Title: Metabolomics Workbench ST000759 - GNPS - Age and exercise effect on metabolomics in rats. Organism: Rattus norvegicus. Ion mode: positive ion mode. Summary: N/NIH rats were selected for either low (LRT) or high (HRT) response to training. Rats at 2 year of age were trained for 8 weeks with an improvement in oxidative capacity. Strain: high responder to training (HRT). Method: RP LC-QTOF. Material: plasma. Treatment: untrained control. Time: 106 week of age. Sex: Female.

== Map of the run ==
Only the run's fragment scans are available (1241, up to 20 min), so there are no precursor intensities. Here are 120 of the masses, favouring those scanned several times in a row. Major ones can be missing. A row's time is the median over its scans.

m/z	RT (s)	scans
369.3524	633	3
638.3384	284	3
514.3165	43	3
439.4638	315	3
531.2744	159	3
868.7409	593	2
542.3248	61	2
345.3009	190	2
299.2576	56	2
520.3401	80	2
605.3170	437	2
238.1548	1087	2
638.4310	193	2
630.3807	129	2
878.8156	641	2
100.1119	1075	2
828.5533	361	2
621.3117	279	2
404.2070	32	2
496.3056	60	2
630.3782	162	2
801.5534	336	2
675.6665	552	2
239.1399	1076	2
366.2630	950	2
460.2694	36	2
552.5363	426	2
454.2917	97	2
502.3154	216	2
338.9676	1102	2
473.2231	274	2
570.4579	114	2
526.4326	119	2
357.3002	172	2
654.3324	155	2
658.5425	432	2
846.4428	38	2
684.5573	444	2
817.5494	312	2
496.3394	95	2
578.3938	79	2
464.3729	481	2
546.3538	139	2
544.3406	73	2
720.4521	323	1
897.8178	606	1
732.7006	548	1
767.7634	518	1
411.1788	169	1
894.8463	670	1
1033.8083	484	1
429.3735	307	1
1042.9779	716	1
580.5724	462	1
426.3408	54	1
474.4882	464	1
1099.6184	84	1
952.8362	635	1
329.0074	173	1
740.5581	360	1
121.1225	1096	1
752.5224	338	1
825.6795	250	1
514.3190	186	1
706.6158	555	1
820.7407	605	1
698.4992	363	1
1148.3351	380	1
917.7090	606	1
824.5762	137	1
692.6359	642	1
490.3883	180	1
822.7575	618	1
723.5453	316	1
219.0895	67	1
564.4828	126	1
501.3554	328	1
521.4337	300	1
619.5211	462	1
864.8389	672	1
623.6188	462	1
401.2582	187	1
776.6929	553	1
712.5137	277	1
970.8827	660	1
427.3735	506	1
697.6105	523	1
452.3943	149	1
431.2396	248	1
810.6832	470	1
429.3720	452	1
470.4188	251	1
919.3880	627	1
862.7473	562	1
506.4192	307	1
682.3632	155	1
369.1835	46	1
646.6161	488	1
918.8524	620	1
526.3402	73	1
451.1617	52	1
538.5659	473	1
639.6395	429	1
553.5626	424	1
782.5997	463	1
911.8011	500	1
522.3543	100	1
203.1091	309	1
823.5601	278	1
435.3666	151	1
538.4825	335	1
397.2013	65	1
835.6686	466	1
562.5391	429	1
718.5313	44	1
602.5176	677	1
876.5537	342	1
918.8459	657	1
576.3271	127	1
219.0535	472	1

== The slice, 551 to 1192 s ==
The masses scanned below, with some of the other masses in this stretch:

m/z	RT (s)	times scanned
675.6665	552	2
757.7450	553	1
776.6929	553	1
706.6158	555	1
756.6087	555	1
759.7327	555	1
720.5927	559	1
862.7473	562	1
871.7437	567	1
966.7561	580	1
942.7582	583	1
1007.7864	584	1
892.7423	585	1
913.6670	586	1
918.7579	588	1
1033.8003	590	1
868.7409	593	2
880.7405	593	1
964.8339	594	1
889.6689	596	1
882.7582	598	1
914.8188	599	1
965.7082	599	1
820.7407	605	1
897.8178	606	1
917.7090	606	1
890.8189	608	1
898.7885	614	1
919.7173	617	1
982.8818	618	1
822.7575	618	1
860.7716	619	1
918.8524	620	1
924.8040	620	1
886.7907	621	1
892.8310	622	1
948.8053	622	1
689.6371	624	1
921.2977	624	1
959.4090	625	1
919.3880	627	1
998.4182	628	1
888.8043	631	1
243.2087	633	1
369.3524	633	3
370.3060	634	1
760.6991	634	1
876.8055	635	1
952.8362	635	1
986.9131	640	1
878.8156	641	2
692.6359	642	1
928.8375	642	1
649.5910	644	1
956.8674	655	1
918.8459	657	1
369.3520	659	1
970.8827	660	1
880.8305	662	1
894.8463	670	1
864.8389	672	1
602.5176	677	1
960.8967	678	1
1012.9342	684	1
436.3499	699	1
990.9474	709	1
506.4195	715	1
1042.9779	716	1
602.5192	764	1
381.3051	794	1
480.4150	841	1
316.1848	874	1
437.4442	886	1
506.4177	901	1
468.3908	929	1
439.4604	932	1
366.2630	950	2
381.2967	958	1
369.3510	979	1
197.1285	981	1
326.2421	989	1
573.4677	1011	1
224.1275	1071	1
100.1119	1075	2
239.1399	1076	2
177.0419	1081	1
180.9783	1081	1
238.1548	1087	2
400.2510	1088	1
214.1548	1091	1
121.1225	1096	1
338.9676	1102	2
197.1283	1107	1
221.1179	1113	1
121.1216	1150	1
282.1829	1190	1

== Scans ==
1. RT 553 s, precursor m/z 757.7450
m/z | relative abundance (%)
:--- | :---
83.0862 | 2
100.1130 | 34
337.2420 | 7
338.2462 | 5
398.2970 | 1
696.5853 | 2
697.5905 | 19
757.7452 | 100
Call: Fragments with one fitting formula: 100.1130 C6H14N+, 83.0862 C6H11+.

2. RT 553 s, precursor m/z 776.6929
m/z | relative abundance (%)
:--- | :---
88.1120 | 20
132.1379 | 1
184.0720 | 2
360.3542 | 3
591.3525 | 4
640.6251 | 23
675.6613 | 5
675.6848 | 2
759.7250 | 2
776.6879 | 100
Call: Fragments with one fitting formula: 132.1379 C7H18NO+, 88.1120 C5H14N+.

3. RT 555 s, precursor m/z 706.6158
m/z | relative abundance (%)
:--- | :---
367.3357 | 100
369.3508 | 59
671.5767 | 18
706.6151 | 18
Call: Likely the lipid CE 20:4;O (C47H76O3, [M+NH4]+).
Annotated peaks: 367.3357 C27H43+; 369.3508 C27H45+; 671.5767 C47H75O2+ (H2O + NH3 lost); 706.6151 C47H80NO3+ precursor

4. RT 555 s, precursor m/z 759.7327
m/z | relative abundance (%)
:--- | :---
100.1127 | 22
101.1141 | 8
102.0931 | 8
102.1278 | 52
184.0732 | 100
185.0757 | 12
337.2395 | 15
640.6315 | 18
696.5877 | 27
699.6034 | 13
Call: Fragments with one fitting formula: 102.1278 C6H16N+, 100.1127 C6H14N+.

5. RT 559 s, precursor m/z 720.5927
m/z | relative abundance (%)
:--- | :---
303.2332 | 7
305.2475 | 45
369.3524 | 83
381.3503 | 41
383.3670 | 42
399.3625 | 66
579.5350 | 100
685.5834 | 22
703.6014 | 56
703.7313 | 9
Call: Ion formula probably C47H78NO4+. Class: Steroids and steroid derivatives. A better scan would help confirm this.
Annotated peaks: 303.2332 C20H31O2+; 305.2475 C20H33O2+; 369.3524 C27H45+; 381.3503 C28H45+; 383.3670 C28H47+; 399.3625 C28H47O+; 579.5350 C37H71O4+ (C10H7N lost); 685.5834 C47H75NO2+•

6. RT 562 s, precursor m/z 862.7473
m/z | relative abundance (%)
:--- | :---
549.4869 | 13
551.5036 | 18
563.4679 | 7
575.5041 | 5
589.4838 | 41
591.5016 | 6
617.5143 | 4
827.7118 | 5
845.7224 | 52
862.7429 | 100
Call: C53H100NO7+; most likely C53H96O7 as [M+NH4]+. No structure assigned. Class: Glycerolipids.
Annotated peaks: 549.4869 C35H65O4+; 551.5036 C35H67O4+; 563.4679 C35H63O5+; 575.5041 C37H67O4+; 589.4838 C37H65O5+; 591.5016 C37H67O5+; 617.5143 C39H69O5+; 827.7118 C53H95O6+ (H2O + NH3 lost); 845.7224 C53H97O7+ (NH3 lost); 862.7429 C53H100NO7+ precursor

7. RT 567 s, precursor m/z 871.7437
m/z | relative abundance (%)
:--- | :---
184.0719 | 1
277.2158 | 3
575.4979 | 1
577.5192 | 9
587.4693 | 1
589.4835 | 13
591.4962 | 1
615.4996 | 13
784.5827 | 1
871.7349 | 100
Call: Ion formula probably C55H99O7+.
Annotated peaks: 277.2158 C18H29O2+; 577.5192 C37H69O4+; 587.4693 C37H63O5+; 589.4835 C37H65O5+; 591.4962 C37H67O5+; 615.4996 C39H67O5+; 871.7349 C55H99O7+ precursor

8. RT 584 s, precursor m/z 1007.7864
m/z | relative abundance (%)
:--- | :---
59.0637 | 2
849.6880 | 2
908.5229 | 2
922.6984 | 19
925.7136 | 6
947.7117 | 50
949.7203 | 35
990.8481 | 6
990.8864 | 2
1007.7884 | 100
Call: Ion formula probably C65H103N2O6+. Another ion of the same compound would help confirm this.
Annotated peaks: 922.6984 C60H92NO6+ (C5H11N lost); 947.7117 C63H95O6+ (C2H8N2 lost); 949.7203 C62H95NO6+•; 1007.7884 C65H103N2O6+ precursor

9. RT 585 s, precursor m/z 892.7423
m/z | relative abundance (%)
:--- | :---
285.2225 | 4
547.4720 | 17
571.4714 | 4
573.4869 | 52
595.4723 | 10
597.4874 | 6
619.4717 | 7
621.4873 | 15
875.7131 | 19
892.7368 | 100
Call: Level 3: TG 54:8 | C57H94O6 | [M+NH4]+.
Annotated peaks: 285.2225 C20H29O+; 547.4720 C35H63O4+; 571.4714 C37H63O4+; 573.4869 C37H65O4+; 595.4723 C39H63O4+; 597.4874 C39H65O4+; 619.4717 C41H63O4+; 621.4873 C41H65O4+; 875.7131 C57H95O6+ (NH3 lost); 892.7368 C57H98NO6+ precursor

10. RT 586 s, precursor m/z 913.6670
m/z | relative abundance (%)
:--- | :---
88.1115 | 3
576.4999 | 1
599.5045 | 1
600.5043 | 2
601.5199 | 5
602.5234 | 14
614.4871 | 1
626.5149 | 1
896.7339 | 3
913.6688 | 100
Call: Comes out with scan 9, and the two masses fit one molecule, C57H94O6, as [M+NH4]+ there and [M+K]+ here. So this ion is probably C57H94KO6+.
Annotated peaks: 599.5045 C39H67O4+; 600.5043 C41H69K+•; 601.5199 C39H69O4+; 602.5234 C39H70O4+•; 913.6688 C57H94KO6+ precursor

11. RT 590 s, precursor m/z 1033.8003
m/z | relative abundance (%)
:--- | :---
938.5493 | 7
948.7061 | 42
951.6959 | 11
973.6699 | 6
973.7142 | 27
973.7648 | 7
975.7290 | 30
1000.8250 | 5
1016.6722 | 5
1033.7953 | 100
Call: Ion formula probably C67H105N2O6+. Another ion of the same compound would help confirm this.
Annotated peaks: 948.7061 C62H94NO6+ (C5H11N lost); 973.7142 C64H95NO6+•; 973.7648 C66H101O5+ (CH4N2O lost); 975.7290 C64H97NO6+•; 1033.7953 C67H105N2O6+ precursor

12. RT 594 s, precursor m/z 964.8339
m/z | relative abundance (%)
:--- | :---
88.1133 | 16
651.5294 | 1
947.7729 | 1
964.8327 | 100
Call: Ion formula probably C62H110NO6+. A better scan would help confirm this.

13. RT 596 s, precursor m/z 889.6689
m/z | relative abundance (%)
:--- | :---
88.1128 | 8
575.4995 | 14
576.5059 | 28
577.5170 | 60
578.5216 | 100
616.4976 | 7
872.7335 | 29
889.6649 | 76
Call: Ion formula probably C55H94KO6+.
Annotated peaks: 575.4995 C39H68K+; 576.5059 C39H69K+•; 577.5170 C37H69O4+; 578.5216 C39H71K+•; 889.6649 C55H94KO6+ precursor

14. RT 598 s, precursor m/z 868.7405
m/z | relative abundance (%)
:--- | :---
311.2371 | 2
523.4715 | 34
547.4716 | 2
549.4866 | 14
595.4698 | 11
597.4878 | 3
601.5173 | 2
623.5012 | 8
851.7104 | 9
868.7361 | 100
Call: Lipid: TG 52:6 (C55H94O6, [M+NH4]+). Only the total of carbons and double bonds is known.
Annotated peaks: 311.2371 C22H31O+; 523.4715 C33H63O4+; 547.4716 C35H63O4+; 549.4866 C35H65O4+; 595.4698 C39H63O4+; 597.4878 C39H65O4+; 601.5173 C39H69O4+; 623.5012 C41H67O4+; 851.7104 C55H95O6+ (NH3 lost); 868.7361 C55H98NO6+ precursor

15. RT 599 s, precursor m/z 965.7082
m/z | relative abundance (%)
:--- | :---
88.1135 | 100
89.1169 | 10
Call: Ion formula probably C61H98KO6+. Another ion of the same compound would help confirm this.

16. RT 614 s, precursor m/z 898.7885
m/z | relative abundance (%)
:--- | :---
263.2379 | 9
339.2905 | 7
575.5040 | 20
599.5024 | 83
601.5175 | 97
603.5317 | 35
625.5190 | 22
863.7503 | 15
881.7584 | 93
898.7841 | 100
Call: [M+NH4]+ of TG 54:5, C57H100O6 (rule-based lipid annotation).
Annotated peaks: 263.2379 C18H31O+; 339.2905 C21H39O3+; 575.5040 C37H67O4+; 599.5024 C39H67O4+; 601.5175 C39H69O4+; 603.5317 C39H71O4+; 625.5190 C41H69O4+; 863.7503 C57H99O5+ (H2O + NH3 lost); 881.7584 C57H101O6+ (NH3 lost); 898.7841 C57H104NO6+ precursor

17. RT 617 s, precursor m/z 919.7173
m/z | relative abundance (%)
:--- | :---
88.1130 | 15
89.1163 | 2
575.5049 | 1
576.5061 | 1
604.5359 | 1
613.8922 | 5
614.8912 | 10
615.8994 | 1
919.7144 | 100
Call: Elutes with scan 16, and the two masses fit one molecule, C57H100O6, as [M+NH4]+ there and [M+K]+ here. So this ion is probably C57H100KO6+.

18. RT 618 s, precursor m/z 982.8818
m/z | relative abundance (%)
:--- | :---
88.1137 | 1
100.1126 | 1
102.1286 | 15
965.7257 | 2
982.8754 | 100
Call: Ion formula probably C63H116NO6+.

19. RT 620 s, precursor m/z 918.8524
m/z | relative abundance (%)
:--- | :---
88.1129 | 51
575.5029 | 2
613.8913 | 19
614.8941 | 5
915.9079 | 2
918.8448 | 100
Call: Ion formula probably C58H112NO6+.

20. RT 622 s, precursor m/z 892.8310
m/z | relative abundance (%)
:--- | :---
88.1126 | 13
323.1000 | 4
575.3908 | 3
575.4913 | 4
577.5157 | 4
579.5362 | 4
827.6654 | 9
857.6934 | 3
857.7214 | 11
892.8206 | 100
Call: Ion formula probably C56H110NO6+. A better scan would help confirm this.

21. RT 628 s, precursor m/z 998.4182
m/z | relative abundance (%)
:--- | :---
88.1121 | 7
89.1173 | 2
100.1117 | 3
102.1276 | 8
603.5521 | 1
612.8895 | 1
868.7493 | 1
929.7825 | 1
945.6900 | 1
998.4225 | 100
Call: Fragments with one fitting formula: 102.1276 C6H16N+, 100.1117 C6H14N+, 88.1121 C5H14N+.

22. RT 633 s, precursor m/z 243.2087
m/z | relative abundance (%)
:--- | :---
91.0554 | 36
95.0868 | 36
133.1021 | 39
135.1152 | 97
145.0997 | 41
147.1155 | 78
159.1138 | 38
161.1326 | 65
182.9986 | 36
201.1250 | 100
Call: No confident match or formula.

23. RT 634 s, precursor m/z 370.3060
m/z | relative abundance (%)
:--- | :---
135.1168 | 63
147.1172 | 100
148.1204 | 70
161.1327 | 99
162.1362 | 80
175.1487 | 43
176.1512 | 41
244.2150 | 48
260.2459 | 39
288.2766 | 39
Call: Fragments with one fitting formula: 161.1327 C12H17+, 147.1172 C11H15+, 135.1168 C10H15+.

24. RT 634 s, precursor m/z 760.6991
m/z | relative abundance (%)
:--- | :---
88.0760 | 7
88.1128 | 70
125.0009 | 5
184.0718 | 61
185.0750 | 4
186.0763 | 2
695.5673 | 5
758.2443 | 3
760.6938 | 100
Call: Fragments with one fitting formula: 88.1128 C5H14N+, 88.0760 C4H10NO+.

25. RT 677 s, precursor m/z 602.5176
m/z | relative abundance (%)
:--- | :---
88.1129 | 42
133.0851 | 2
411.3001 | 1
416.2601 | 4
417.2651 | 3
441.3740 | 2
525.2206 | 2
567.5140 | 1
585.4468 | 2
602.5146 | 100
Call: Fragments with one fitting formula: 88.1129 C5H14N+. Tentative formulas, best first: C38H68NO4+, score 0.29.

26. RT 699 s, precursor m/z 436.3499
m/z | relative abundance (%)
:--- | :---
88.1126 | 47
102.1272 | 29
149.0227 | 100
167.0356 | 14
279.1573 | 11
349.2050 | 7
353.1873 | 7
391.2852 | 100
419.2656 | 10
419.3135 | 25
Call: Fragments with one fitting formula: 102.1272 C6H16N+, 88.1126 C5H14N+.

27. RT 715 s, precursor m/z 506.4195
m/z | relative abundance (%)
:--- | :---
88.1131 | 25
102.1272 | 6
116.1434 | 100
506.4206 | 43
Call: Tentative formulas, best first: C31H56NO4+, score 0.57. Assuming C31H56NO4+: assigned product ions: 116.1434 C7H18N+, 102.1272 C6H16N+, 88.1131 C5H14N+.

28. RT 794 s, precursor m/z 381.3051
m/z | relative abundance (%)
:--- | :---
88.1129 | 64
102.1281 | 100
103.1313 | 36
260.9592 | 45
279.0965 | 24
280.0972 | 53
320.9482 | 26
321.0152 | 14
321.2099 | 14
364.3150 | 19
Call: Fragments with one fitting formula: 102.1281 C6H16N+, 88.1129 C5H14N+.

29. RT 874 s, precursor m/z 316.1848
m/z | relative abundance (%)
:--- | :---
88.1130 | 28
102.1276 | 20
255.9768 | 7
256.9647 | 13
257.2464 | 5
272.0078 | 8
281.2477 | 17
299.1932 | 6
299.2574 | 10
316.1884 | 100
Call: Fragments with one fitting formula: 102.1276 C6H16N+, 88.1130 C5H14N+.

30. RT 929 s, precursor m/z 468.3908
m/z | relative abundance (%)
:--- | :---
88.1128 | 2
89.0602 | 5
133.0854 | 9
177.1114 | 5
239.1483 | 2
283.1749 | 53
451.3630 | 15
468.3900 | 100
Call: Tentatively Hexaethylene glycol monododecyl ether, CCCCCCCCCCCCOCCOCCOCCOCCOCCOCCO or a related isomer (C24H50O7, [M+NH4]+). Class: Organooxygen compounds.
Annotated peaks: 283.1749 C12H27O7+ (C12H27N lost); 451.3630 C24H51O7+ (NH3 lost); 468.3900 C24H54NO7+ precursor
Chance of each structure for C24H50O7 [M+NH4]+: 0.27 Hexaethylene glycol monododecyl ether, CCCCCCCCCCCCOCCOCCOCCOCCOCCOCCO; 0.04 CCCCCCCCCCC(C)OCCOCCOCCOCCOCCOCCO (in silico); 0.03 CCCCCCCC(CCCC)OCCOCCOCCOCCOCCOCCO; 0.66 other

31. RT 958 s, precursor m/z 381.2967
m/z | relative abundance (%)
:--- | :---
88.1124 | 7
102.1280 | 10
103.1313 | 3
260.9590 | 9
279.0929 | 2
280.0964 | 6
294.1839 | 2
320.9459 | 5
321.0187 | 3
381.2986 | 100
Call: Fragments with one fitting formula: 102.1280 C6H16N+, 88.1124 C5H14N+.

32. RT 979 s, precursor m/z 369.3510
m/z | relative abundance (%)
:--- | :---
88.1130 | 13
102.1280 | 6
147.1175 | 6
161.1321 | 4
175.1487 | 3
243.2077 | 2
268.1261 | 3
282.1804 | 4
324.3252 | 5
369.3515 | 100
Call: Ion formula probably C27H45+. A better scan would help confirm this.

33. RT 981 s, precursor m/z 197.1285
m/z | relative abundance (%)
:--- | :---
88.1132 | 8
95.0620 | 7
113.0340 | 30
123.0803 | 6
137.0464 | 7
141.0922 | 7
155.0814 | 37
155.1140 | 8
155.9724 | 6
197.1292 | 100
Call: Ion formula probably C10H17N2O2+. This spectrum alone may not be enough to confirm it.
Annotated peaks: 88.1132 C5H14N+ (C5H3NO2 lost); 113.0340 C4H5N2O2+ (C6H12 lost); 123.0803 C8H11O+ (C2H6N2O lost); 137.0464 C7H7NO2+•; 155.0814 C7H11N2O2+ (C3H6 lost); 197.1292 C10H17N2O2+ precursor

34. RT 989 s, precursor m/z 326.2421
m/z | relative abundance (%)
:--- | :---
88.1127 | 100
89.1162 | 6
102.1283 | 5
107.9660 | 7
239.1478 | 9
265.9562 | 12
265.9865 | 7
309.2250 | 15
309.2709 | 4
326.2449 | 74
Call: Fragments with one fitting formula: 102.1283 C6H16N+, 88.1127 C5H14N+.

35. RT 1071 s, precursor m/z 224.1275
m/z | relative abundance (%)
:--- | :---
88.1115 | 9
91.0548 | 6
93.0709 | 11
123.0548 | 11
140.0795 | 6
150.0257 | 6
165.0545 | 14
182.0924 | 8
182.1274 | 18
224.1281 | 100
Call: Ion formula probably C12H18NO3+.

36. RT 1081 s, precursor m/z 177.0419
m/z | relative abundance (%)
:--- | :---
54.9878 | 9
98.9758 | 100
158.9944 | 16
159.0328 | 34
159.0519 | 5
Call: Reads as metal adduct ion.

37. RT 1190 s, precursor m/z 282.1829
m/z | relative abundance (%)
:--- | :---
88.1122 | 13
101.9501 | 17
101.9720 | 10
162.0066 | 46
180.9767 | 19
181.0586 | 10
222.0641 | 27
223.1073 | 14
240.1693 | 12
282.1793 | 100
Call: Fragments with one fitting formula: 88.1122 C5H14N+.

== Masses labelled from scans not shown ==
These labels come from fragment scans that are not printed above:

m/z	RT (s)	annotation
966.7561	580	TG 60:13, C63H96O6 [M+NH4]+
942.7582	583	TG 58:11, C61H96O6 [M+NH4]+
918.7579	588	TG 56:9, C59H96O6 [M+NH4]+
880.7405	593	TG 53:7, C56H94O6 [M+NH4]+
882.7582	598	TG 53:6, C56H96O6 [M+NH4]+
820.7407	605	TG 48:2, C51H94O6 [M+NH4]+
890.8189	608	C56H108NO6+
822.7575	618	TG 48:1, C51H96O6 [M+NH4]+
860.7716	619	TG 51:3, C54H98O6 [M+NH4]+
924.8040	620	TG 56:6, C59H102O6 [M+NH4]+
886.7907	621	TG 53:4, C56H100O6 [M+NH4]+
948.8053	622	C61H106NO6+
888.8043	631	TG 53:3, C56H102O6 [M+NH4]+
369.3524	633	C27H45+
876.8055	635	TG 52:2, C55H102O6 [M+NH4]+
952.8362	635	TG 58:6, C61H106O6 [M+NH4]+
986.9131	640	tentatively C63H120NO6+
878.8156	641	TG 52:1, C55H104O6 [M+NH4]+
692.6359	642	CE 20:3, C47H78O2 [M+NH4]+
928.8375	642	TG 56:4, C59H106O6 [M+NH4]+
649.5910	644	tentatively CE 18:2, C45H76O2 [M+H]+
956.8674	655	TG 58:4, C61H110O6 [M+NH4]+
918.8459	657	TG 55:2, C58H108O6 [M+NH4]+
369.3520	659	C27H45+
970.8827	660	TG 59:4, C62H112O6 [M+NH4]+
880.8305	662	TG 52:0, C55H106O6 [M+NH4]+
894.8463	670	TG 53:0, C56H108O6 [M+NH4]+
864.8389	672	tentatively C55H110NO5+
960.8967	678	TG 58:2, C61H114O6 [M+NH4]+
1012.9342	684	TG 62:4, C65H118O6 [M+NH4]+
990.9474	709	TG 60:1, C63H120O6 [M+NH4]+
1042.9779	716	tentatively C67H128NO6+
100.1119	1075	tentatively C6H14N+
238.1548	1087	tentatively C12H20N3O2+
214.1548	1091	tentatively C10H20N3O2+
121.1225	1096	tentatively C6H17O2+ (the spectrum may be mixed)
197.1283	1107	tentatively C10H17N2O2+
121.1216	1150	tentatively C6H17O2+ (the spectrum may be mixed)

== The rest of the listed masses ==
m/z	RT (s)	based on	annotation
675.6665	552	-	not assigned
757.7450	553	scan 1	not assigned
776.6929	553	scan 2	not assigned
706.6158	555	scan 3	likely CE 20:4;O, C47H76O3 [M+NH4]+
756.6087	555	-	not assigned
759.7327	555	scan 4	not assigned
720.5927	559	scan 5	tentatively C47H78NO4+
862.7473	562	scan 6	probably C53H96O7 [M+NH4]+
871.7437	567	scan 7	tentatively C55H99O7+
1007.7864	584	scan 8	tentatively C65H103N2O6+
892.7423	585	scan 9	TG 54:8, C57H94O6 [M+NH4]+
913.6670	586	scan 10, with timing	probably [M+K]+ of the molecule that gives 892.7423 (TG 54:8)
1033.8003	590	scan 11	tentatively C67H105N2O6+
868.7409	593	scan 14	TG 52:6, C55H94O6 [M+NH4]+
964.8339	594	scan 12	tentatively C62H110NO6+
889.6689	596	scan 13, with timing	probably [M+K]+ of the molecule that gives 868.7409 (TG 52:6)
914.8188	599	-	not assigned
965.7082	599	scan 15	tentatively C61H98KO6+
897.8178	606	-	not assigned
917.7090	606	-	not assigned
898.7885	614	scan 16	TG 54:5, C57H100O6 [M+NH4]+
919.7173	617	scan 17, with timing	probably [M+K]+ of the molecule that gives 898.7885 (TG 54:5)
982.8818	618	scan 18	tentatively C63H116NO6+
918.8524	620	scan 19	tentatively C58H112NO6+
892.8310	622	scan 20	tentatively C56H110NO6+
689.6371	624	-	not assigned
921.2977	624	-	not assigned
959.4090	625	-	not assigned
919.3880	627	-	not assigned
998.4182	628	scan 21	not assigned
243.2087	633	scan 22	not assigned
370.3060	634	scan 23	not assigned
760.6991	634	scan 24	not assigned
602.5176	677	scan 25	not assigned
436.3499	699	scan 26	not assigned
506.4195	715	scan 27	not assigned
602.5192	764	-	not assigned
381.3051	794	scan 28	not assigned
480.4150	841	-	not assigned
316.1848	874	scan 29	not assigned
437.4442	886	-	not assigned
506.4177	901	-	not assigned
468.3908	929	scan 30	tentatively Hexaethylene glycol monododecyl ether or an isomer, C24H50O7 [M+NH4]+, usually a lab contaminant
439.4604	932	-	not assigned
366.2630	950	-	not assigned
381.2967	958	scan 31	not assigned
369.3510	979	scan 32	tentatively C27H45+
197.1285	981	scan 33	tentatively C10H17N2O2+
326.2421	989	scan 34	not assigned
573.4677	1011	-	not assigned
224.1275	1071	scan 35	tentatively C12H18NO3+
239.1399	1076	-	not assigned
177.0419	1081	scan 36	probably a metal adduct ion
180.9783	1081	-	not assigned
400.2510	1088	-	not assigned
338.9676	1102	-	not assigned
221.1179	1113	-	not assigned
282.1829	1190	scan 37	not assigned

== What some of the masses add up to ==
- At 585 s, 2 masses probably come from one molecule, TG 54:8 (C57H94O6): 892.7423 [M+NH4]+ and 913.6670 [M+K]+.
- At 593 s, 2 masses probably come from one molecule, TG 52:6 (C55H94O6): 868.7409 [M+NH4]+ and 889.6689 [M+K]+.
- At 614 s, 2 masses probably come from one molecule, TG 54:5 (C57H100O6): 898.7885 [M+NH4]+ and 919.7173 [M+K]+.